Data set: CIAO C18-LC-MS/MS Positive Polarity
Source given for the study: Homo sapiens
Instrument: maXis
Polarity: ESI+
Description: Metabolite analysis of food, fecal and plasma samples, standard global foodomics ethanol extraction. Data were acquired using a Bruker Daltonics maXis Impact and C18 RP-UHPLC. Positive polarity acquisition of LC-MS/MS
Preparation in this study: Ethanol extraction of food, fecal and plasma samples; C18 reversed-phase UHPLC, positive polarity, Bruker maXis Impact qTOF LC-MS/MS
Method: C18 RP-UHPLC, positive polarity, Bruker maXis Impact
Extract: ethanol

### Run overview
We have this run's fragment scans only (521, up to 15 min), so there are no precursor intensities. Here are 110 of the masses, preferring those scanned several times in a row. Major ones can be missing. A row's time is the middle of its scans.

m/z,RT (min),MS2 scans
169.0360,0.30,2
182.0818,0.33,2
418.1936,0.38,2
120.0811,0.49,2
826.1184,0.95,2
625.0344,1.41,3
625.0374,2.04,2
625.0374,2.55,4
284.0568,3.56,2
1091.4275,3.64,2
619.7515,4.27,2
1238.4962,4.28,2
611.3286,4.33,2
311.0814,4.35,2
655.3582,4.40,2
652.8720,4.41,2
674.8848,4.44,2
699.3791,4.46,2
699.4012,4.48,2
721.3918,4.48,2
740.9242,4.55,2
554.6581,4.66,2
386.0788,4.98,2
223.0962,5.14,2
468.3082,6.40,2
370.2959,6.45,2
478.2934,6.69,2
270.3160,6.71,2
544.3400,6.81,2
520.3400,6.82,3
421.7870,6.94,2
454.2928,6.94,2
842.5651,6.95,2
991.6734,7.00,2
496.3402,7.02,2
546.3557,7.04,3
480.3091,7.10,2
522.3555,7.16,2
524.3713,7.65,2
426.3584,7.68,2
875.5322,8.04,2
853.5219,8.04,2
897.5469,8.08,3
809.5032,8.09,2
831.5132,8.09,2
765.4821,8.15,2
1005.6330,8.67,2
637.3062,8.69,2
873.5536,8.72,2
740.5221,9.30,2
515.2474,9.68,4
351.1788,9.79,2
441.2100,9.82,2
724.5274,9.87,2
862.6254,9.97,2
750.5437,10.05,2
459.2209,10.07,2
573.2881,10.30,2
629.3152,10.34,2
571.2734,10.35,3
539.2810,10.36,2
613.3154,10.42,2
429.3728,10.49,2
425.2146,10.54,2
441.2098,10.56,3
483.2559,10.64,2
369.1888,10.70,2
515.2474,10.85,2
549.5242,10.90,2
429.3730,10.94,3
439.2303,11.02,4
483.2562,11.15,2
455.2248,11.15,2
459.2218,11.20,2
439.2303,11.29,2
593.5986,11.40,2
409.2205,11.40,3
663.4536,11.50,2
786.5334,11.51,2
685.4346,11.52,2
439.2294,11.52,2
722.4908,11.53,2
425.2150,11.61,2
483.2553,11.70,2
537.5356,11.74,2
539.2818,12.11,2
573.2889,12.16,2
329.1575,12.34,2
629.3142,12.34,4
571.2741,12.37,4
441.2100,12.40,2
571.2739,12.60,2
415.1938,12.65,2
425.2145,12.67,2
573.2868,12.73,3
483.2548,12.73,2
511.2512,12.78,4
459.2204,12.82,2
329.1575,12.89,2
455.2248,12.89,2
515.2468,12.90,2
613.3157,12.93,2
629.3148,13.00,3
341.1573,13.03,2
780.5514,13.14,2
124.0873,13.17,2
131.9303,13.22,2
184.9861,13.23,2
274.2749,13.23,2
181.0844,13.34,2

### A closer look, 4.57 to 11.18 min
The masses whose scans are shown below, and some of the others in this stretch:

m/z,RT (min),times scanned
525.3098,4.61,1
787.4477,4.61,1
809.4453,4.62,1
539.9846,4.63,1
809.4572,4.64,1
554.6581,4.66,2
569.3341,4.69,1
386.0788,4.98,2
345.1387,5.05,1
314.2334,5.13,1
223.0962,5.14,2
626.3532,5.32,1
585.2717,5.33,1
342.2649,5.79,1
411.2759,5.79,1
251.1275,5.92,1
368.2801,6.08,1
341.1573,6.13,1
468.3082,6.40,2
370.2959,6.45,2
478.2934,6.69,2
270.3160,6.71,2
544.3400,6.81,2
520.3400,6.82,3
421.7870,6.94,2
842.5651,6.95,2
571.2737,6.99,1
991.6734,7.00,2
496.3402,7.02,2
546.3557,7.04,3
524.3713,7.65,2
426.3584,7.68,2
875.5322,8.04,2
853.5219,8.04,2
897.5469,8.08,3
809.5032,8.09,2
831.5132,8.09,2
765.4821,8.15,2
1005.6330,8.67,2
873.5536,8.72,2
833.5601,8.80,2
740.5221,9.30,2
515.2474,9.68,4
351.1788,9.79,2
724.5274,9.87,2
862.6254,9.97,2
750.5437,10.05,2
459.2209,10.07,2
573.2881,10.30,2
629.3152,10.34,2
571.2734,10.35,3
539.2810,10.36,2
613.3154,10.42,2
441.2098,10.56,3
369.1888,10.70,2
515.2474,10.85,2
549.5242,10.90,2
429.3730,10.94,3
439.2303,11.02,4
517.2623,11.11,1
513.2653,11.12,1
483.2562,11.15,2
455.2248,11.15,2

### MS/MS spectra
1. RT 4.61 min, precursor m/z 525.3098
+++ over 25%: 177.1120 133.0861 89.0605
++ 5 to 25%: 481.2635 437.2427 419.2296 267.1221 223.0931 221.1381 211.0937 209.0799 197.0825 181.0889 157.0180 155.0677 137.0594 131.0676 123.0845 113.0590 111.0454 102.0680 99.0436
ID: Small ions: 89.0605 C4H9O2+. Formula: undetermined. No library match.

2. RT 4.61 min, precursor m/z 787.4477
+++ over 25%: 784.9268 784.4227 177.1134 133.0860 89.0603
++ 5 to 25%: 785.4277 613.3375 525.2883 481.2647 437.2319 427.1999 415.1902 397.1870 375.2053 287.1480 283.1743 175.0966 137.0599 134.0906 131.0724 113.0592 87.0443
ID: Small ions: 89.0603 C4H9O2+, 87.0443 C4H7O2+. Formula: undetermined. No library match.

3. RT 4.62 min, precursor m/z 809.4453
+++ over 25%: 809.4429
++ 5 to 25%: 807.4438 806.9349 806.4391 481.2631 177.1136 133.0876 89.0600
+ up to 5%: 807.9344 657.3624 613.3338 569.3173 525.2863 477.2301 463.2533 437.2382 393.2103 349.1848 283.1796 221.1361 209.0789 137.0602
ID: Small ions: 89.0600 C4H9O2+. Formula: undetermined. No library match.

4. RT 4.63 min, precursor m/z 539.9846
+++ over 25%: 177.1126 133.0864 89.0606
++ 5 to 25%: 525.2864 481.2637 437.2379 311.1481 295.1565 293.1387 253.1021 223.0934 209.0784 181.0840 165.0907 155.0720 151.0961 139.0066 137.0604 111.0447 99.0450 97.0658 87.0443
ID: Small ions: 133.0864 C6H13O3+, 111.0447 C6H7O2+, 99.0450 C5H7O2+, 97.0658 C6H9O+, 89.0606 C4H9O2+, 87.0443 C4H7O2+. Formula: undetermined. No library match.

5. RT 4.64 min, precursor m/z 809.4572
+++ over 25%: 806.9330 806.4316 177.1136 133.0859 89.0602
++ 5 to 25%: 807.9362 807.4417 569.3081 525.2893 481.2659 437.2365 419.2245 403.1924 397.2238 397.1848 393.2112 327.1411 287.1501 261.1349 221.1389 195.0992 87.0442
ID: Small ions: 89.0602 C4H9O2+, 87.0442 C4H7O2+. Formula: undetermined. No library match.

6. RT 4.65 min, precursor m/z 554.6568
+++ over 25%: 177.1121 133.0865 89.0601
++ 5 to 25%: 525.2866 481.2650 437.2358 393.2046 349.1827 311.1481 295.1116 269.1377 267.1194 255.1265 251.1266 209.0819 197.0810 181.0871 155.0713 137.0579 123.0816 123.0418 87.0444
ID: Small ions: 155.0713 C8H11O3+, 133.0865 C6H13O3+, 89.0601 C4H9O2+, 87.0444 C4H7O2+. Formula: undetermined. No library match.

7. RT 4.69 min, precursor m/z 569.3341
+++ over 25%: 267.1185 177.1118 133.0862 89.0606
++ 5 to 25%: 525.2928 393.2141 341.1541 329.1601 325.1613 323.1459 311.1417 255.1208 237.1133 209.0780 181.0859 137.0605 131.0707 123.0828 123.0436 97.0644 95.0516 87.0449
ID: Small ions: 131.0707 C6H11O3+, 89.0606 C4H9O2+, 87.0449 C4H7O2+. Formula: undetermined. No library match.

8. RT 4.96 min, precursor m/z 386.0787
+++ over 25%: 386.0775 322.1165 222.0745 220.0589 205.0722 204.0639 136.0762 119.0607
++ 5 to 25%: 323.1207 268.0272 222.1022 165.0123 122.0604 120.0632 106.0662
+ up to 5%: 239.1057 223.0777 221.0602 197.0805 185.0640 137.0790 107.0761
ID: Likely Cc1c(OCC(F)(F)F)ccnc1CS(=O)(=O)c1nc2ccccc2[nH]1 (C16H14F3N3O3S, [M+H]+). Class: Benzimidazoles.
Annotated peaks: 119.0607 = C7H7N2+; 122.0604 = C7H8NO+; 136.0762 = C8H10NO+; 165.0123 = C7H5N2OS+; 204.0639 = C9H9F3NO+; 205.0722 = C9H10F3NO+•; 222.1022 = C14H12N3+; 239.1057 = C14H14F3+; 268.0272 = C9H9F3NO3S+; 322.1165 = C16H15F3N3O+; 386.0775 = precursor
Possible structures for C16H14F3N3O3S [M+H]+ (probability): Cc1c(OCC(F)(F)F)ccnc1CS(=O)(=O)c1nc2ccccc2[nH]1 (85%); Cc1c(OCC(F)(F)F)cc[n+]([O-])c1CS(=O)c1nc2ccccc2[nH]1 (6%); other (9%)

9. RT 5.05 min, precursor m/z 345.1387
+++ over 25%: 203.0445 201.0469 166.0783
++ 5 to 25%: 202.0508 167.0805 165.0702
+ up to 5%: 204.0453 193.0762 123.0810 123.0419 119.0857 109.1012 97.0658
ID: Likely De(carboxymethoxy) cetirizine acetic acid, O=C(O)CN1CCN(C(c2ccccc2)c2ccc(Cl)cc2)CC1 (C19H21ClN2O2, [M+H]+). Class: Benzene and substituted derivatives.
Annotated peaks: 165.0702 = C13H9+; 166.0783 = C13H10+•; 201.0469 = C13H10Cl+
Possible structures for C19H21ClN2O2 [M+H]+ (probability): De(carboxymethoxy) cetirizine acetic acid, O=C(O)CN1CCN(C(c2ccccc2)c2ccc(Cl)cc2)CC1 (77%); other (23%)

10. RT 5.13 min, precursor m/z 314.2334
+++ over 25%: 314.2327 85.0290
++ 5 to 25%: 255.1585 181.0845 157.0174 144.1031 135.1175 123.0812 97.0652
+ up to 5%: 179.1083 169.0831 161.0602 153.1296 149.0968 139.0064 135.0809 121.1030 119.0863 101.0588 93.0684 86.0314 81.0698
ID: Lipid: CAR 10:1 (C17H31NO4, [M+H]+).
Annotated peaks: 85.0290 = C4H5O2+; 97.0652 = C6H9O+; 135.1175 = C10H15+; 144.1031 = C7H14NO2+; 149.0968 = C10H13O+; 314.2327 = precursor

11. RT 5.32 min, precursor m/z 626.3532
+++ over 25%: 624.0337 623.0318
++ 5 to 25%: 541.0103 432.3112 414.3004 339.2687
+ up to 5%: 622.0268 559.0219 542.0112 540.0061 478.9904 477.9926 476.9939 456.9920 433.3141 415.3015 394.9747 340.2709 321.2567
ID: Ion C32H52NO11+, likely [M+H]+ of C32H51NO11; structure open. Much of the strong signal is not assigned to this ion.

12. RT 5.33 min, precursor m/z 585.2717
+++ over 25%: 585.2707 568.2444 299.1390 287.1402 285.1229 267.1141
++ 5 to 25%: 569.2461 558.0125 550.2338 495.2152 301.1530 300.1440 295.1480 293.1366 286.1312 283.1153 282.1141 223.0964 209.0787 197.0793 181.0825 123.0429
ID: Best ion formula, uncertain: C33H37N4O6+. Class: Tetrapyrroles and derivatives.
Annotated peaks: 223.0964 = C12H15O4+; 267.1141 = C16H15N2O2+; 282.1141 = C17H16NO3+; 285.1229 = C16H17N2O3+; 286.1312 = C16H18N2O3+•; 287.1402 = C16H19N2O3+; 295.1480 = C23H19+; 299.1390 = C17H19N2O3+; 495.2152 = C30H29N3O4+•; 550.2338 = C33H32N3O5+; 568.2444 = C33H34N3O6+; 585.2707 = precursor
Possible structures for C33H36N4O6 [M+H]+ (probability): C=CC1=C(C)C(=O)NC1=Cc1[nH]c(Cc2[nH]c(C=C3N=C4OCCC4=C3C)c(C)c2CCC(=O)O)c(CCC(=O)O)c1C (15%); C=C=c1c(C)c(O)[nH]c1=Cc1[nH]c(Cc2[nH]c(C=c3[nH]c(O)c(C)c3=C=C)c(C)c2CCC(=O)O)c(CCC(=O)O)c1C (13%); Lumirubin, C=CC1=C(C)C(=Cc2[nH]c(CC3=C(CCC(=O)O)C4(C)CC=C5C(=CC4=N3)NC(=O)C5C)c(CCC(=O)O)c2C)NC1=O (11%); CC=C1C(=Cc2[nH]c(C=c3[nH]c4c(c3CCC(=O)O)CCC3=C(CC)C(=O)N=C3C=4)c(CCC(=O)O)c2C)NC(=O)C1C (4%); other (57%)

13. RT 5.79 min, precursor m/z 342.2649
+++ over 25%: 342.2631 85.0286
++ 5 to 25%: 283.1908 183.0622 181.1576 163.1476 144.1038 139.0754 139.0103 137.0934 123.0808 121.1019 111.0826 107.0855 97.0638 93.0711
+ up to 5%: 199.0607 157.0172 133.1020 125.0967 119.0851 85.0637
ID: acylcarnitine; CAR 12:1; C19H35NO4; [M+H]+.
Annotated peaks: 85.0286 = C4H5O2+; 93.0711 = C7H9+; 107.0855 = C8H11+; 119.0851 = C9H11+; 121.1019 = C9H13+; 125.0967 = C8H13O+; 133.1020 = C10H13+; 139.0754 = C8H11O2+; 283.1908 = C16H27O4+; 342.2631 = precursor

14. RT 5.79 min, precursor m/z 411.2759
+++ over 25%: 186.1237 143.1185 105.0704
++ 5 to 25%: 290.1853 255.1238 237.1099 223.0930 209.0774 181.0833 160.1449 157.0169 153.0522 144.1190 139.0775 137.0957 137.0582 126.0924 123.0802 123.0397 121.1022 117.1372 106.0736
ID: Likely CC(NC(=O)NCCCCCCNC(=O)NC(C)c1ccccc1)c1ccccc1 (C24H34N4O2, [M+H]+). Class: Benzene and substituted derivatives.
Annotated peaks: 105.0704 = C8H9+; 121.1022 = C9H13+; 126.0924 = C7H12NO+; 137.0957 = C9H13O+; 143.1185 = C7H15N2O+; 160.1449 = C7H18N3O+; 186.1237 = C8H16N3O2+
Possible structures for C24H34N4O2 [M+H]+ (probability): CC(NC(=O)NCCCCCCNC(=O)NC(C)c1ccccc1)c1ccccc1 (75%); other (25%)

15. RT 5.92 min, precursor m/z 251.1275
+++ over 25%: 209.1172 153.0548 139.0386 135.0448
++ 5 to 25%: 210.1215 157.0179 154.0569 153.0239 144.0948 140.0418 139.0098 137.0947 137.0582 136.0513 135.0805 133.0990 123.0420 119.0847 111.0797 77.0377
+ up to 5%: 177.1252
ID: Neutral losses: C2H2O to 209.1172. Tentative formulas, best first: C14H19O4+ 0.55. If right, neutral C14H18O4, [M+H]+. Assuming C14H19O4+: assigned ions: 209.1172 C12H17O3+, 153.0548 C8H9O3+, 139.0386 C7H7O3+, 135.0805 C9H11O+, 135.0448 C8H7O2+. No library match.

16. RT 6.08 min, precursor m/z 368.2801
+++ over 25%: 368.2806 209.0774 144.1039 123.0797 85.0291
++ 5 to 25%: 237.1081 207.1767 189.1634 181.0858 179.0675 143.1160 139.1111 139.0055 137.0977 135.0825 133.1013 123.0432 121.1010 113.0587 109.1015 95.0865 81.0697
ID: The ion is C21H38NO4+.

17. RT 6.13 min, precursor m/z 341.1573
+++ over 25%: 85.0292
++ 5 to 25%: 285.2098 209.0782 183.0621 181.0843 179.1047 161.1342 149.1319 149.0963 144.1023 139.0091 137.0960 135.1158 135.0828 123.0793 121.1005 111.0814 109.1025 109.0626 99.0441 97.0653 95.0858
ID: Best ion formula, uncertain: C15H26NaO7+.
Annotated peaks: 85.0292 = C4H5O2+; 95.0858 = C7H11+; 97.0653 = C6H9O+; 99.0441 = C5H7O2+; 109.0626 = C5H10NaO+; 109.1025 = C8H13+; 111.0814 = C7H11O+; 137.0960 = C9H13O+; 149.0963 = C10H13O+; 179.1047 = C9H16NaO2+

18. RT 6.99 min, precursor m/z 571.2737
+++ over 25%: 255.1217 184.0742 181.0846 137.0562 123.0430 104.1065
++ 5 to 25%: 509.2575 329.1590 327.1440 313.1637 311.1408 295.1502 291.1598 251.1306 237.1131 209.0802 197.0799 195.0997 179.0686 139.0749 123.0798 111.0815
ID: Small ions: 111.0815 C7H11O+. Formula: undetermined. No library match.

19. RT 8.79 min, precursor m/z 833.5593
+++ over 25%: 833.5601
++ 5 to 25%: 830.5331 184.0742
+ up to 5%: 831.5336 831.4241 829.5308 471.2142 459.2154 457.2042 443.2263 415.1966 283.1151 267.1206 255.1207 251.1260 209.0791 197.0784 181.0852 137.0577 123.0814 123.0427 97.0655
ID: Small ions: 97.0655 C6H9O+. Formula: undetermined. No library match.

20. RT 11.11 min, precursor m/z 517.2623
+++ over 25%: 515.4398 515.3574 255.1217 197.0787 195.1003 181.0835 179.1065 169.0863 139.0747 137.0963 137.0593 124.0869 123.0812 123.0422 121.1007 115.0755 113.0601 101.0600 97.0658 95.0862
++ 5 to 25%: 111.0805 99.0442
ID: Small ions: 124.0869 C6H10N3+, 113.0601 C6H9O2+, 97.0658 C6H9O+, 95.0862 C7H11+. Formula: undetermined. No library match.

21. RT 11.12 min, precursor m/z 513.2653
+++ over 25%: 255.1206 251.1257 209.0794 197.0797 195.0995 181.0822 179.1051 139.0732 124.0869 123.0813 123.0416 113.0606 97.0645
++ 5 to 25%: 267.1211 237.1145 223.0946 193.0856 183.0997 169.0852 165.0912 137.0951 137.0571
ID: Small ions: 124.0869 C6H10N3+, 113.0606 C6H9O2+. Formula: undetermined. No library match.

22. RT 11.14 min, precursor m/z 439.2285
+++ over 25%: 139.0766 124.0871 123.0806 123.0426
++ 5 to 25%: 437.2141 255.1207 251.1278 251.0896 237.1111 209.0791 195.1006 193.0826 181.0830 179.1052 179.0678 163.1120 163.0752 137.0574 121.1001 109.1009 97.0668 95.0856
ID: Small ions: 139.0766 C8H11O2+, 124.0871 C6H10N3+, 109.1009 C8H13+, 95.0856 C7H11+. Formula: undetermined. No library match.

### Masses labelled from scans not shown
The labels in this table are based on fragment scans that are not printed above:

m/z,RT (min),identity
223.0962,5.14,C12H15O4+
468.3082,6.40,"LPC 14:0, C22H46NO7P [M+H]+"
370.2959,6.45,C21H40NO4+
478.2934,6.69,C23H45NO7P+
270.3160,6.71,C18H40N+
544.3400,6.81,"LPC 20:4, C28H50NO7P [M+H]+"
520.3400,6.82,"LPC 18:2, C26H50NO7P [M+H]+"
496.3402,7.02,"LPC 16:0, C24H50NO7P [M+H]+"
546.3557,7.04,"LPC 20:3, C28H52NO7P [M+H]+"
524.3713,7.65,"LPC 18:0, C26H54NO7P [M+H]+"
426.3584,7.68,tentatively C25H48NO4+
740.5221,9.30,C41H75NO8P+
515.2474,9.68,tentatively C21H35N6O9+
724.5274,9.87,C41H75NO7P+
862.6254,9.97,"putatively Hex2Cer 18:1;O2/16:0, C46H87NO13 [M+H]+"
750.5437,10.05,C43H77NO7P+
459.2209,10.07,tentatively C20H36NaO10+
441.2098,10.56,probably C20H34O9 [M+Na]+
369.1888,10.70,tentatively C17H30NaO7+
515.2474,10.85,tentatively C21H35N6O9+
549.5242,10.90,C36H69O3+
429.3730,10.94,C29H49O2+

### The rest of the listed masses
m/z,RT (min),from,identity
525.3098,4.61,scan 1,unknown
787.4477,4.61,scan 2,unknown
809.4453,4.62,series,"likely an ethoxylated polymer, one of a series 44.026 Da apart in neutral mass"
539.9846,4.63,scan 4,unknown
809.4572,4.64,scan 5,unknown
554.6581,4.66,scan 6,unknown
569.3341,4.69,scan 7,unknown
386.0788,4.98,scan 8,"likely Cc1c(OCC(F)(F)F)ccnc1CS(=O)(=O)c1nc2ccccc2[nH]1, C16H14F3N3O3S [M+H]+"
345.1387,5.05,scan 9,"likely De(carboxymethoxy) cetirizine acetic acid, C19H21ClN2O2 [M+H]+"
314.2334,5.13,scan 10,"CAR 10:1, C17H31NO4 [M+H]+"
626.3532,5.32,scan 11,probably C32H51NO11 [M+H]+ (the spectrum may be mixed)
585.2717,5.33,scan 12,tentatively C33H37N4O6+
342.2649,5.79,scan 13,"CAR 12:1, C19H35NO4 [M+H]+"
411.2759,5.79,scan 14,"likely CC(NC(=O)NCCCCCCNC(=O)NC(C)c1ccccc1)c1ccccc1, C24H34N4O2 [M+H]+"
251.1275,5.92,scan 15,unknown
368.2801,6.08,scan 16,probably C21H38NO4+
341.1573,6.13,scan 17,tentatively C15H26NaO7+
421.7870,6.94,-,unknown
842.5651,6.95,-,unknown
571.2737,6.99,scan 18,unknown
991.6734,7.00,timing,probably [2M+H]+ of the molecule that gives 496.3402 (LPC 16:0)
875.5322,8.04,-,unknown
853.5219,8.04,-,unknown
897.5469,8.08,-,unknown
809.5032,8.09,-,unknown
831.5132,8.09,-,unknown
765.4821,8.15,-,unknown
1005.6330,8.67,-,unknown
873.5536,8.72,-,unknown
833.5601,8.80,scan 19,unknown
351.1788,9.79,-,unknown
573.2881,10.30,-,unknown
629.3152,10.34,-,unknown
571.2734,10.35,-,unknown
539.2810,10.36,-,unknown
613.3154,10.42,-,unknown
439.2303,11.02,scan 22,unknown
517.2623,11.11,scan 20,unknown
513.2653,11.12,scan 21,unknown
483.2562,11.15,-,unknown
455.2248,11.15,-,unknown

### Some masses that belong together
- At 7.02 min, 2 masses probably come from one molecule, LPC 16:0 (C24H50NO7P): 496.3402 [M+H]+ and 991.6734 [2M+H]+.